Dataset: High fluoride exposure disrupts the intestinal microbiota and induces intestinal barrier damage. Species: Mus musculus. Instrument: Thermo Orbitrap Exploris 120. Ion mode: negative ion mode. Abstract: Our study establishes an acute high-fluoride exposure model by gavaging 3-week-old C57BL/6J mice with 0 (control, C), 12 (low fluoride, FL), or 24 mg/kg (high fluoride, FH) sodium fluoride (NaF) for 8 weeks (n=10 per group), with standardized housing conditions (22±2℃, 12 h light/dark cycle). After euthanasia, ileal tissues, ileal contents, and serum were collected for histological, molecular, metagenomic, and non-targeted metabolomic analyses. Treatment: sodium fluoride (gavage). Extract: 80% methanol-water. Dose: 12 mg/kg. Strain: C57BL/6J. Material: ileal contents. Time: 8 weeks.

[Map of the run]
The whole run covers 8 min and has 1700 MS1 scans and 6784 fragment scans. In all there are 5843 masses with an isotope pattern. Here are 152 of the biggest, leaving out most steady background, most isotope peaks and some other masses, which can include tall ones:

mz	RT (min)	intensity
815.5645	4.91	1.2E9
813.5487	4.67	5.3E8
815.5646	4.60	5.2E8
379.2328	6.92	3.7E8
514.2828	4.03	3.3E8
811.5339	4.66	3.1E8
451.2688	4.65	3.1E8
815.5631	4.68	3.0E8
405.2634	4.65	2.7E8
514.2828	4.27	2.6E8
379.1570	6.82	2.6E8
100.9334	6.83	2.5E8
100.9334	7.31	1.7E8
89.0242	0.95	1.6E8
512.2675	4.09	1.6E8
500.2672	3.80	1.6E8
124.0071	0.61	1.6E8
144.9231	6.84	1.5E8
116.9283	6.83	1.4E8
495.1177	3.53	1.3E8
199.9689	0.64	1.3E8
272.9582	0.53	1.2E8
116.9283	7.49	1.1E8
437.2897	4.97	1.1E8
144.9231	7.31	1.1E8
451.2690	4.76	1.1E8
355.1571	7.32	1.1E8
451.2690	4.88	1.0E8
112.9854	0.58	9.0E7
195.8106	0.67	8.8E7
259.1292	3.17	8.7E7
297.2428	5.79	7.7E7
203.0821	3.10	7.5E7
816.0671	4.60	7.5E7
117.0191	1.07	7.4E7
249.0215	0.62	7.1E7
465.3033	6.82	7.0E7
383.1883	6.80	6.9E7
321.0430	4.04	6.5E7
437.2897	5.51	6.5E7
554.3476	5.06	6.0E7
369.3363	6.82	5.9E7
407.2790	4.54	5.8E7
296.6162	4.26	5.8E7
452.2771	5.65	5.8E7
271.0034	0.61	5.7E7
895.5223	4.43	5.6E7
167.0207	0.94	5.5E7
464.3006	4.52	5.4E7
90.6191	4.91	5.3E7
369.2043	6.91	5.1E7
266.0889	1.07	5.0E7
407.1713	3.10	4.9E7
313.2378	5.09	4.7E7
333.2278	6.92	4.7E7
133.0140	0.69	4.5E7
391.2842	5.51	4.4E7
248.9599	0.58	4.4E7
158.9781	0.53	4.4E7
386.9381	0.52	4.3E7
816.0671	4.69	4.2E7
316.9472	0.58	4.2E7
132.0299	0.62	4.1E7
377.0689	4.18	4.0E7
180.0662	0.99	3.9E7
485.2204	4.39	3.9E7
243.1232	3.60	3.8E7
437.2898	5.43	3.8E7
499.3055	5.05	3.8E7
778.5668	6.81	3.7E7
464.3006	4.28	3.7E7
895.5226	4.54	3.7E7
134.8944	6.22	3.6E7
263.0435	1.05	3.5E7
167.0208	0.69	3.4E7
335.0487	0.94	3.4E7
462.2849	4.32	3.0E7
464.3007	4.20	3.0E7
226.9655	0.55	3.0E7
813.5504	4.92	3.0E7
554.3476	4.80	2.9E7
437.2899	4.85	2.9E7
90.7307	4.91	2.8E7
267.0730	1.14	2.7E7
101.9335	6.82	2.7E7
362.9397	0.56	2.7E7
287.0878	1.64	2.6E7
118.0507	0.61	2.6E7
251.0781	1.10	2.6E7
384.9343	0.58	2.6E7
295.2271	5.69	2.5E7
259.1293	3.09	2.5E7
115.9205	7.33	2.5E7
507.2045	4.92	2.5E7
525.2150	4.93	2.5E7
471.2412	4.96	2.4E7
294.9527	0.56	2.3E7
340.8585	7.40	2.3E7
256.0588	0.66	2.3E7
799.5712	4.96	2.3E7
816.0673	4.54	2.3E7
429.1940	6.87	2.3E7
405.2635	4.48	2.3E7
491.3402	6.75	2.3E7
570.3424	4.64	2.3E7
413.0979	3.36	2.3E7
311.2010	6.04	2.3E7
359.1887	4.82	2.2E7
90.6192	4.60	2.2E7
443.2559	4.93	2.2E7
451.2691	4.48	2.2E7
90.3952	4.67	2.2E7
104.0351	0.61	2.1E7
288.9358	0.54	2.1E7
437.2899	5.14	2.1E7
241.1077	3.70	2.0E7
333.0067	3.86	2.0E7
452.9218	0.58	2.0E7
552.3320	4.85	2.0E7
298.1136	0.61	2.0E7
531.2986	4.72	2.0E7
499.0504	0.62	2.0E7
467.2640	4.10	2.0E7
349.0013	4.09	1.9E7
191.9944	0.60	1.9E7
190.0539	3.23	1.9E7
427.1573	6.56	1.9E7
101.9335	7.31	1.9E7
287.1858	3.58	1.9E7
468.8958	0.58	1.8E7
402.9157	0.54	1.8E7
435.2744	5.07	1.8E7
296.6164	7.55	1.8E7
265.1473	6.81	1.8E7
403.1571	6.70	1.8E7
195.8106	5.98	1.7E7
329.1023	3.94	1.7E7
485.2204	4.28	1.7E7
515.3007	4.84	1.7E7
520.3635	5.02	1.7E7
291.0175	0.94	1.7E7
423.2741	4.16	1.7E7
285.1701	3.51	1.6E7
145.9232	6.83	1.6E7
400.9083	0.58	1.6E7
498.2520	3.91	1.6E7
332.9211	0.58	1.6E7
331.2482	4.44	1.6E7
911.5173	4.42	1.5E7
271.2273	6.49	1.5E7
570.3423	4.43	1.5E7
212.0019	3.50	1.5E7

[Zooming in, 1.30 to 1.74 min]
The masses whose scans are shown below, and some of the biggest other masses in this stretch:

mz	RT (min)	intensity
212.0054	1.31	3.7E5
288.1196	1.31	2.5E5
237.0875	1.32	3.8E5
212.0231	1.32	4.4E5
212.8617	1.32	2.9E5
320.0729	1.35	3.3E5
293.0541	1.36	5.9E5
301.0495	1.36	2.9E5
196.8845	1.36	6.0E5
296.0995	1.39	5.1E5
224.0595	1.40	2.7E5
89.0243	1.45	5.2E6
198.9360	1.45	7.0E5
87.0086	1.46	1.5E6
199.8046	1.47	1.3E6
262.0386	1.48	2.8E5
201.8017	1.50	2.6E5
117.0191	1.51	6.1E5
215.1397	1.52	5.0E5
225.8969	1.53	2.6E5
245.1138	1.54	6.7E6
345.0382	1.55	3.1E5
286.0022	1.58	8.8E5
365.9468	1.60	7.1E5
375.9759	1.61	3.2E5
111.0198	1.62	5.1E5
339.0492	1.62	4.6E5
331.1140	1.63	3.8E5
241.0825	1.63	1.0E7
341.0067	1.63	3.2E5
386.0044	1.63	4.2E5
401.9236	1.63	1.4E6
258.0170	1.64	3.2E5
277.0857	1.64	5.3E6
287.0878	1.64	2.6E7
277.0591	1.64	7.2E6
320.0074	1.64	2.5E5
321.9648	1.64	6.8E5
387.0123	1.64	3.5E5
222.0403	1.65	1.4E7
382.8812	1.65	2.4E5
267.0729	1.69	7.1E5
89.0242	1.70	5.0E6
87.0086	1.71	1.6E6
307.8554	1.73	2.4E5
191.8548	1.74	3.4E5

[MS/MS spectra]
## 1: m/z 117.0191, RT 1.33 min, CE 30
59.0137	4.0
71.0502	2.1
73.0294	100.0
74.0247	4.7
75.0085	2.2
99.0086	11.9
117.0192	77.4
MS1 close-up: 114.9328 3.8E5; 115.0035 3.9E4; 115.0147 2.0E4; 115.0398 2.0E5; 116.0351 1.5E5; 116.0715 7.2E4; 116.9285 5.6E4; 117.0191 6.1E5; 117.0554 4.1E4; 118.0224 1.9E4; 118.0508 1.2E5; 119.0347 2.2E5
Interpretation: Ion formula C4H5O4-; adduct and structure open. Estimated probability 1.00.
Fragment ions:
  117.0192: precursor
  99.0086: C4H3O3-
  73.0294: C3H5O2-

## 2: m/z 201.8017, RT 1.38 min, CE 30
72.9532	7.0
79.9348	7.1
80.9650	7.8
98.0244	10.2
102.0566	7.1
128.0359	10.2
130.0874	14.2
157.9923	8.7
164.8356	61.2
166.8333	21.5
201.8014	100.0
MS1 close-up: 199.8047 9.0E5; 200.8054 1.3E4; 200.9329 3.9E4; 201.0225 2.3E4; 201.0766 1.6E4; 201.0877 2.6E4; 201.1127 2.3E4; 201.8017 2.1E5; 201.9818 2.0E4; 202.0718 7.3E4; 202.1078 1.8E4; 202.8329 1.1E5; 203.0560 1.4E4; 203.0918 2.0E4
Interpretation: Unknown. The spectrum may be mixed.

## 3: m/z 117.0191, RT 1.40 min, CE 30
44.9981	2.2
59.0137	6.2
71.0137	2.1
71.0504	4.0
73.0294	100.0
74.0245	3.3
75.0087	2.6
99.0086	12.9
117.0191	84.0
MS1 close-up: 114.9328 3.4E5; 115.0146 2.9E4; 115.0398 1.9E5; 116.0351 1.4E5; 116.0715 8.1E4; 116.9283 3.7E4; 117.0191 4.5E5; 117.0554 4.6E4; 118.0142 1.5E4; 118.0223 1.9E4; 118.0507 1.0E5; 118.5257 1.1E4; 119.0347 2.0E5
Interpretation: Ion formula C4H5O4-; adduct and structure open. Estimated probability 1.00.
Fragment ions:
  117.0191: precursor
  99.0086: C4H3O3-
  73.0294: C3H5O2-
  59.0137: C2H3O2-

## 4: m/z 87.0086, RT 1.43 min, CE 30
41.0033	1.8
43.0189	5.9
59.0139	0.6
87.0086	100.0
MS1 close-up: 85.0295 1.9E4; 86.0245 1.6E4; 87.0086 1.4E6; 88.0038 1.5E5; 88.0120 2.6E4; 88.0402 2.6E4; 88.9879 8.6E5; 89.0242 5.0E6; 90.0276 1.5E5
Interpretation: Ion formula C3H3O3-; adduct and structure open. Estimated probability 1.00.
Fragment ions:
  87.0086: precursor
  59.0139: C2H3O2-
  43.0189: C2H3O-
  41.0033: C2HO-

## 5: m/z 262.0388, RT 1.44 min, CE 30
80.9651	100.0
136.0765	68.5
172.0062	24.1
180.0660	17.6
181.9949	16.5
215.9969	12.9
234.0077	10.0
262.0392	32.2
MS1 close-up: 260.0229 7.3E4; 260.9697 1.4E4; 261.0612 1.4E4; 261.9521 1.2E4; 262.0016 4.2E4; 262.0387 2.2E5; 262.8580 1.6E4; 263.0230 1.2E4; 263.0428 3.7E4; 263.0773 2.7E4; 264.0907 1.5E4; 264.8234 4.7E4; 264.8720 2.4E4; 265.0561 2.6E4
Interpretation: Ion C9H12NO6S-, likely [M-H]- of C9H13NO6S; structure open. Estimated probability 0.96.
Fragment ions:
  262.0392: precursor
  234.0077: C7H8NO6S-
  215.9969: C7H6NO5S-
  180.0660: C9H10NO3-
  172.0062: C6H6NO3S-
  136.0765: C8H10NO-
  80.9651: HO3S-
Candidates for C9H13NO6S [M-H]-, with the chance of each:
  NC(CC1=CCC(O)(S(=O)(=O)O)C=C1)C(=O)O (11%)
  not listed (89%)

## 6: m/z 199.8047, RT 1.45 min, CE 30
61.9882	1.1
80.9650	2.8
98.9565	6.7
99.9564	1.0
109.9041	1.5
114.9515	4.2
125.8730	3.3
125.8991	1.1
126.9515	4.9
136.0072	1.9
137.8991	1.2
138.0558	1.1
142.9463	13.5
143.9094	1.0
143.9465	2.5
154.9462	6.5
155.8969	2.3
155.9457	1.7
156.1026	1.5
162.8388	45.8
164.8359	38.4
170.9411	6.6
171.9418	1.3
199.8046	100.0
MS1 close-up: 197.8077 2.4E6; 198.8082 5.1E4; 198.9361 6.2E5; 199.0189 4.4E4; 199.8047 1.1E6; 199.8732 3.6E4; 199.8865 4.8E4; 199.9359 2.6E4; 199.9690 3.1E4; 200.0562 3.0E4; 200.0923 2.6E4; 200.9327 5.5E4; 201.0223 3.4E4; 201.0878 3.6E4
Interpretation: Reads as inorganic or metal-containing ion. Estimated probability 0.80.

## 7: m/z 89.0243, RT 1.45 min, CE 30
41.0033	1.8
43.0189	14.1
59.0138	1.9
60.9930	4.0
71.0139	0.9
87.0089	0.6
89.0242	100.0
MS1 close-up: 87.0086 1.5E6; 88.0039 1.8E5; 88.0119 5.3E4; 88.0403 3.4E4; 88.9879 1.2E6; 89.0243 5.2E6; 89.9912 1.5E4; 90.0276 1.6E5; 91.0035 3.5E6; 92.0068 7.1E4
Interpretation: Ion formula C3H5O3-; adduct and structure open. Possibly formed in the source. Estimated probability 1.00.
Fragment ions:
  89.0242: precursor
  71.0139: C3H3O2-
  60.9930: CHO3-
  59.0138: C2H3O2-
  43.0189: C2H3O-
  41.0033: C2HO-

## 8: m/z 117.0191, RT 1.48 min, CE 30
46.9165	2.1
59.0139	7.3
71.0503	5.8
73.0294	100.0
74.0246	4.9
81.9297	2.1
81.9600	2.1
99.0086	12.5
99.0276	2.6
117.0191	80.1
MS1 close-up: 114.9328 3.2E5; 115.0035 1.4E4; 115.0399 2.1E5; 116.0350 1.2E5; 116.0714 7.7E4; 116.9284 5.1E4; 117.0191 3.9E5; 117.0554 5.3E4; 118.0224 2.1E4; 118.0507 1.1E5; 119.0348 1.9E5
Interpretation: Ion formula C4H5O4-; adduct and structure open. Estimated probability 1.00.
Fragment ions:
  117.0191: precursor
  99.0086: C4H3O3-
  73.0294: C3H5O2-
  59.0139: C2H3O2-

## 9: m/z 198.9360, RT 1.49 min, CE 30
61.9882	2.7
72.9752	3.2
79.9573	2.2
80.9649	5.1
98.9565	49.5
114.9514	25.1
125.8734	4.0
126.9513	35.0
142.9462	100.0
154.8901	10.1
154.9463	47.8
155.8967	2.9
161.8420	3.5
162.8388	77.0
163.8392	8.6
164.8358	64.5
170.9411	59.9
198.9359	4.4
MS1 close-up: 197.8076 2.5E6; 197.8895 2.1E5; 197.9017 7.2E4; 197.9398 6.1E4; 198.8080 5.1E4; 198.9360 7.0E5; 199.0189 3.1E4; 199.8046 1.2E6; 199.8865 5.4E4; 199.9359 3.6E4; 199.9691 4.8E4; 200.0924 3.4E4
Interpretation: Reads as inorganic or metal-containing ion. Estimated probability 0.80.

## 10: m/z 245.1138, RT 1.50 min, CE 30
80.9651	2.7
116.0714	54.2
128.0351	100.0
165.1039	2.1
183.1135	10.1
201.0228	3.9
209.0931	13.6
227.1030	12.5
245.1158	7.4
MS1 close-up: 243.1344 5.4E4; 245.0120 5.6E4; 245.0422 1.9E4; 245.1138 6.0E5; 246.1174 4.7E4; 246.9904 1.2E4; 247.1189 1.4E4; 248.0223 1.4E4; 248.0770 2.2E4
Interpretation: Ion formula C10H17N2O5-; adduct and structure open. Estimated probability 1.00. Class: Carboxylic acids and derivatives.
Fragment ions:
  245.1158: precursor
  227.1030: C10H15N2O4-
  209.0931: C10H13N2O3-
  183.1135: C9H15N2O2-
  128.0351: C5H6NO3-
  116.0714: C5H10NO2-

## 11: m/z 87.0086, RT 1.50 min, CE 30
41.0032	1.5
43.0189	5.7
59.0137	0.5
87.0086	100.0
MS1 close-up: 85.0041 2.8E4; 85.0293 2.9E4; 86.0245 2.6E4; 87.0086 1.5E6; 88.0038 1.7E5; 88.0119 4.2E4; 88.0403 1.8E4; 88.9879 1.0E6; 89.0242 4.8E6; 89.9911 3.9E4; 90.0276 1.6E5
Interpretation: Ion formula C3H3O3-; adduct and structure open. Estimated probability 1.00.
Fragment ions:
  87.0086: precursor
  59.0137: C2H3O2-
  43.0189: C2H3O-
  41.0032: C2HO-

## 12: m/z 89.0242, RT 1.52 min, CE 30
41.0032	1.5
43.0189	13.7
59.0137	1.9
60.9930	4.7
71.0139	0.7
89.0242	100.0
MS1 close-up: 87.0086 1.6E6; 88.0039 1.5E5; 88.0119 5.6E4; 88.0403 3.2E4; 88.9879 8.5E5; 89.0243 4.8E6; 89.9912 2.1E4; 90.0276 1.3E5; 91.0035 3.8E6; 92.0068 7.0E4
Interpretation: Ion formula C3H5O3-; adduct and structure open. Possibly formed in the source. Estimated probability 1.00.
Fragment ions:
  89.0242: precursor
  71.0139: C3H3O2-
  60.9930: CHO3-
  59.0137: C2H3O2-
  43.0189: C2H3O-
  41.0032: C2HO-

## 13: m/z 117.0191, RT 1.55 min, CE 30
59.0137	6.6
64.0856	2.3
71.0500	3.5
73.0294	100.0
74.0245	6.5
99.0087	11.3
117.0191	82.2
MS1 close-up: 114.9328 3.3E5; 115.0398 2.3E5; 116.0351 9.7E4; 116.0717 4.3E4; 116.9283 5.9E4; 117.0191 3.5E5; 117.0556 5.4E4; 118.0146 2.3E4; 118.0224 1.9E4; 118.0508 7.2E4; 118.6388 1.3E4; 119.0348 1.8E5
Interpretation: Ion formula C4H5O4-; adduct and structure open. Estimated probability 1.00.
Fragment ions:
  117.0191: precursor
  99.0087: C4H3O3-
  73.0294: C3H5O2-
  59.0137: C2H3O2-

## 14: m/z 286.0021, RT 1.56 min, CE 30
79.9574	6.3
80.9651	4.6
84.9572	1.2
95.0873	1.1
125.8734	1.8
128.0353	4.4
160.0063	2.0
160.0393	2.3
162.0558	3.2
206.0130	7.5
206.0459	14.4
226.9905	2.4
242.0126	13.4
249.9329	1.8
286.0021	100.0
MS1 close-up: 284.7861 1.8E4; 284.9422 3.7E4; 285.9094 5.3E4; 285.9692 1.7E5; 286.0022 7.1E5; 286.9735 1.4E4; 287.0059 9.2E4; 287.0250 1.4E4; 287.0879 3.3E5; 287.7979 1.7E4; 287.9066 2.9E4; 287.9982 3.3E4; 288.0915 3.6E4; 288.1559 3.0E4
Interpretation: Ion C10H8NO7S-, likely [M-H]- of C10H9NO7S; structure open. Estimated probability 0.99.
Fragment ions:
  286.0021: precursor
  242.0126: C9H8NO5S-
  206.0459: C10H8NO4-
  162.0558: C9H8NO2-
  160.0393: C9H6NO2-
  80.9651: HO3S-

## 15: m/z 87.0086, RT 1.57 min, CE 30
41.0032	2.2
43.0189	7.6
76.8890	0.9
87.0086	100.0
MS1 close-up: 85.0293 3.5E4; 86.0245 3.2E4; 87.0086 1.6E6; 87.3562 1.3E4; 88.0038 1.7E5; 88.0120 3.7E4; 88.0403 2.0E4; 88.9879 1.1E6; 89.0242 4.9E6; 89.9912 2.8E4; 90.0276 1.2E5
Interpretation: Ion formula C3H3O3-; adduct and structure open. Estimated probability 1.00.
Fragment ions:
  87.0086: precursor
  43.0189: C2H3O-
  41.0032: C2HO-

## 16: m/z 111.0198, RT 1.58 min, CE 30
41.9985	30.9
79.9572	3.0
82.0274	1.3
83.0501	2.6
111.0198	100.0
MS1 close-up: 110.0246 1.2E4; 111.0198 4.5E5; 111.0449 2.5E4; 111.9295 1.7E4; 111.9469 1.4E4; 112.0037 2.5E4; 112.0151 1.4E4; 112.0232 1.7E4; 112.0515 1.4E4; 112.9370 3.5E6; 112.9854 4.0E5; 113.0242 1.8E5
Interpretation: Ion C4H3N2O2-, likely [M-H]- of C4H4N2O2; structure open. Estimated probability 0.97.
Fragment ions:
  111.0198: precursor
  41.9985: CNO-
Candidates for C4H4N2O2 [M-H]-, with the chance of each:
  Uracil, O=c1cc[nH]c(=O)[nH]1 (36%)
  2-methylideneimidazolidine-4,5-dione, C=C1NC(=O)C(=O)N1 (5%)
  5-methylimidazole-2,4-dione, CC1=NC(=O)NC1=O (3%)
  pyrazine-2,5-diol, Oc1cnc(O)cn1 (3%)
  not listed (53%)

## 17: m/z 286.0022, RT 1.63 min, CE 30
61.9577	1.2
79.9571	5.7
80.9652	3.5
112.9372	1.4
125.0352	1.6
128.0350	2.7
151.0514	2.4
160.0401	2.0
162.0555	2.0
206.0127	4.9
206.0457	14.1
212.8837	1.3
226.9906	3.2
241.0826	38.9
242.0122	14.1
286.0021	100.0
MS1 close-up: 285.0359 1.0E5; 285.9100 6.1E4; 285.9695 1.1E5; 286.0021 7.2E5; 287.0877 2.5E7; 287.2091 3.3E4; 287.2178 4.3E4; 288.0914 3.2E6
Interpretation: Ion C10H8NO7S-, likely [M-H]- of C10H9NO7S; structure open.

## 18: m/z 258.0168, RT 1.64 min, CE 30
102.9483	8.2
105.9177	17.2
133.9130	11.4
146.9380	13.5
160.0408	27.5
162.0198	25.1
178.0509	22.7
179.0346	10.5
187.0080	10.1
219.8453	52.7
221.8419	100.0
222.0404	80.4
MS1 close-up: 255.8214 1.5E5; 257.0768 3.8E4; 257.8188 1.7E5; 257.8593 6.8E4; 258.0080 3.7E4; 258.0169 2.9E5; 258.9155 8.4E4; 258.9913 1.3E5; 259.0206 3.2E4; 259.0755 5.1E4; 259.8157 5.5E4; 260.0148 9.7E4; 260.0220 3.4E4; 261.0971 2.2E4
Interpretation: Ion formula C10H9ClNO5-; adduct and structure open. Another ion of the same compound would help confirm this. Some main peaks are unassigned, so the spectrum may be mixed.

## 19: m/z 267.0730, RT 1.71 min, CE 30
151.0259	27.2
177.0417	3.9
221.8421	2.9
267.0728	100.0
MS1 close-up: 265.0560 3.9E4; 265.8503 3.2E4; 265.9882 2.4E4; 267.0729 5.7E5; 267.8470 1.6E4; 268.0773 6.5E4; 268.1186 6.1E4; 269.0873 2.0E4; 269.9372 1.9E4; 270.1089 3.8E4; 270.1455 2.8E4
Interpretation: Ion C10H11N4O5-, likely [M-H]- of C10H12N4O5; structure open. Estimated probability 1.00. Class: Purine nucleosides.
Fragment ions:
  267.0728: precursor
  177.0417: C7H5N4O2-
  151.0259: C5H3N4O2-
Candidates for C10H12N4O5 [M-H]-, with the chance of each:
  O=c1[nH]c(=O)c2ncn(C3CC(O)C(CO)O3)c2[nH]1 (15%)
  xanthosine, O=c1nc(O)c2c(ncn2C2CC(O)C(CO)O2)[nH]1 (5%)
  O=c1[nH]c2ncn(C3CC(O)C(CO)O3)c(=O)c2[nH]1 (5%)
  not listed (75%)

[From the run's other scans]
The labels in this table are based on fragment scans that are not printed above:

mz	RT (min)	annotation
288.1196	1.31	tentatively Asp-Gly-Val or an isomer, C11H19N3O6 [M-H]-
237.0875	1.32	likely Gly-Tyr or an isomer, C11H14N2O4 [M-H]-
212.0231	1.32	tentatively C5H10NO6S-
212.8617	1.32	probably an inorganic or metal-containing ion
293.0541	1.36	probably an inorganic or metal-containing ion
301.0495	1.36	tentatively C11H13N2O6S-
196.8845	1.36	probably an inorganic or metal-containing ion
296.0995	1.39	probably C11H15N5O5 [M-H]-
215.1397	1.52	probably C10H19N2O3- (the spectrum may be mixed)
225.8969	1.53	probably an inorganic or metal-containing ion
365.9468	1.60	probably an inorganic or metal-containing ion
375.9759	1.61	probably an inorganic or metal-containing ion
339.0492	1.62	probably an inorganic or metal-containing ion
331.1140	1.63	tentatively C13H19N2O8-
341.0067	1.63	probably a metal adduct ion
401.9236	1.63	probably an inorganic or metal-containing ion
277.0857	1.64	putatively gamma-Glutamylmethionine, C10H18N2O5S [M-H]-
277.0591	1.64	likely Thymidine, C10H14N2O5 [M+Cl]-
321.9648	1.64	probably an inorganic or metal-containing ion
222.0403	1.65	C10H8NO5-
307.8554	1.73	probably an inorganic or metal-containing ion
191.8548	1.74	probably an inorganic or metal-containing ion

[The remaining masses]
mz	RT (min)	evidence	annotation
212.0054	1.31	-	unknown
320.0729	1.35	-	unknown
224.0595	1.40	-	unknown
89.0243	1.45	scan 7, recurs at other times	C3H5O3- (perhaps background, or a peak's tail)
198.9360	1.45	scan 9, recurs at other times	probably an inorganic or metal-containing ion (perhaps background, or a peak's tail)
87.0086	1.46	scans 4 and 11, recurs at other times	C3H3O3- (perhaps background, or a peak's tail)
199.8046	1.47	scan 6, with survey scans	probably an isotope peak of 197.8076
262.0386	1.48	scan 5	probably C9H13NO6S [M-H]-
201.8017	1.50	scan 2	unknown
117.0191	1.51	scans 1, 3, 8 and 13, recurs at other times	C4H5O4- (perhaps background, or a peak's tail)
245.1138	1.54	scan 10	C10H17N2O5-
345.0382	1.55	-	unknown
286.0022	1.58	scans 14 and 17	probably C10H9NO7S [M-H]-
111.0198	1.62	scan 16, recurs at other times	probably C4H4N2O2 [M-H]- (perhaps background, or a peak's tail)
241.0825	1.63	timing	probably [M-H]- of the molecule that gives 277.0591 (likely Thymidine)
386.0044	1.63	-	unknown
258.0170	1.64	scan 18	probably C10H9ClNO5- (the spectrum may be mixed)
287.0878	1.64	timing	probably [M+HCOO]- of the molecule that gives 277.0591 (likely Thymidine)
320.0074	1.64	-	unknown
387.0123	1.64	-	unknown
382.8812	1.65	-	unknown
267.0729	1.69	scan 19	probably C10H12N4O5 [M-H]-
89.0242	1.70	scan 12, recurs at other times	C3H5O3- (perhaps background, or a peak's tail)
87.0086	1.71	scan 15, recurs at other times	C3H3O3- (perhaps background, or a peak's tail)

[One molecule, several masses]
- At 1.64 min, 3 masses probably come from one molecule, likely Thymidine (C10H14N2O5): 277.0591 [M+Cl]-, 241.0825 [M-H]- and 287.0878 [M+HCOO]-.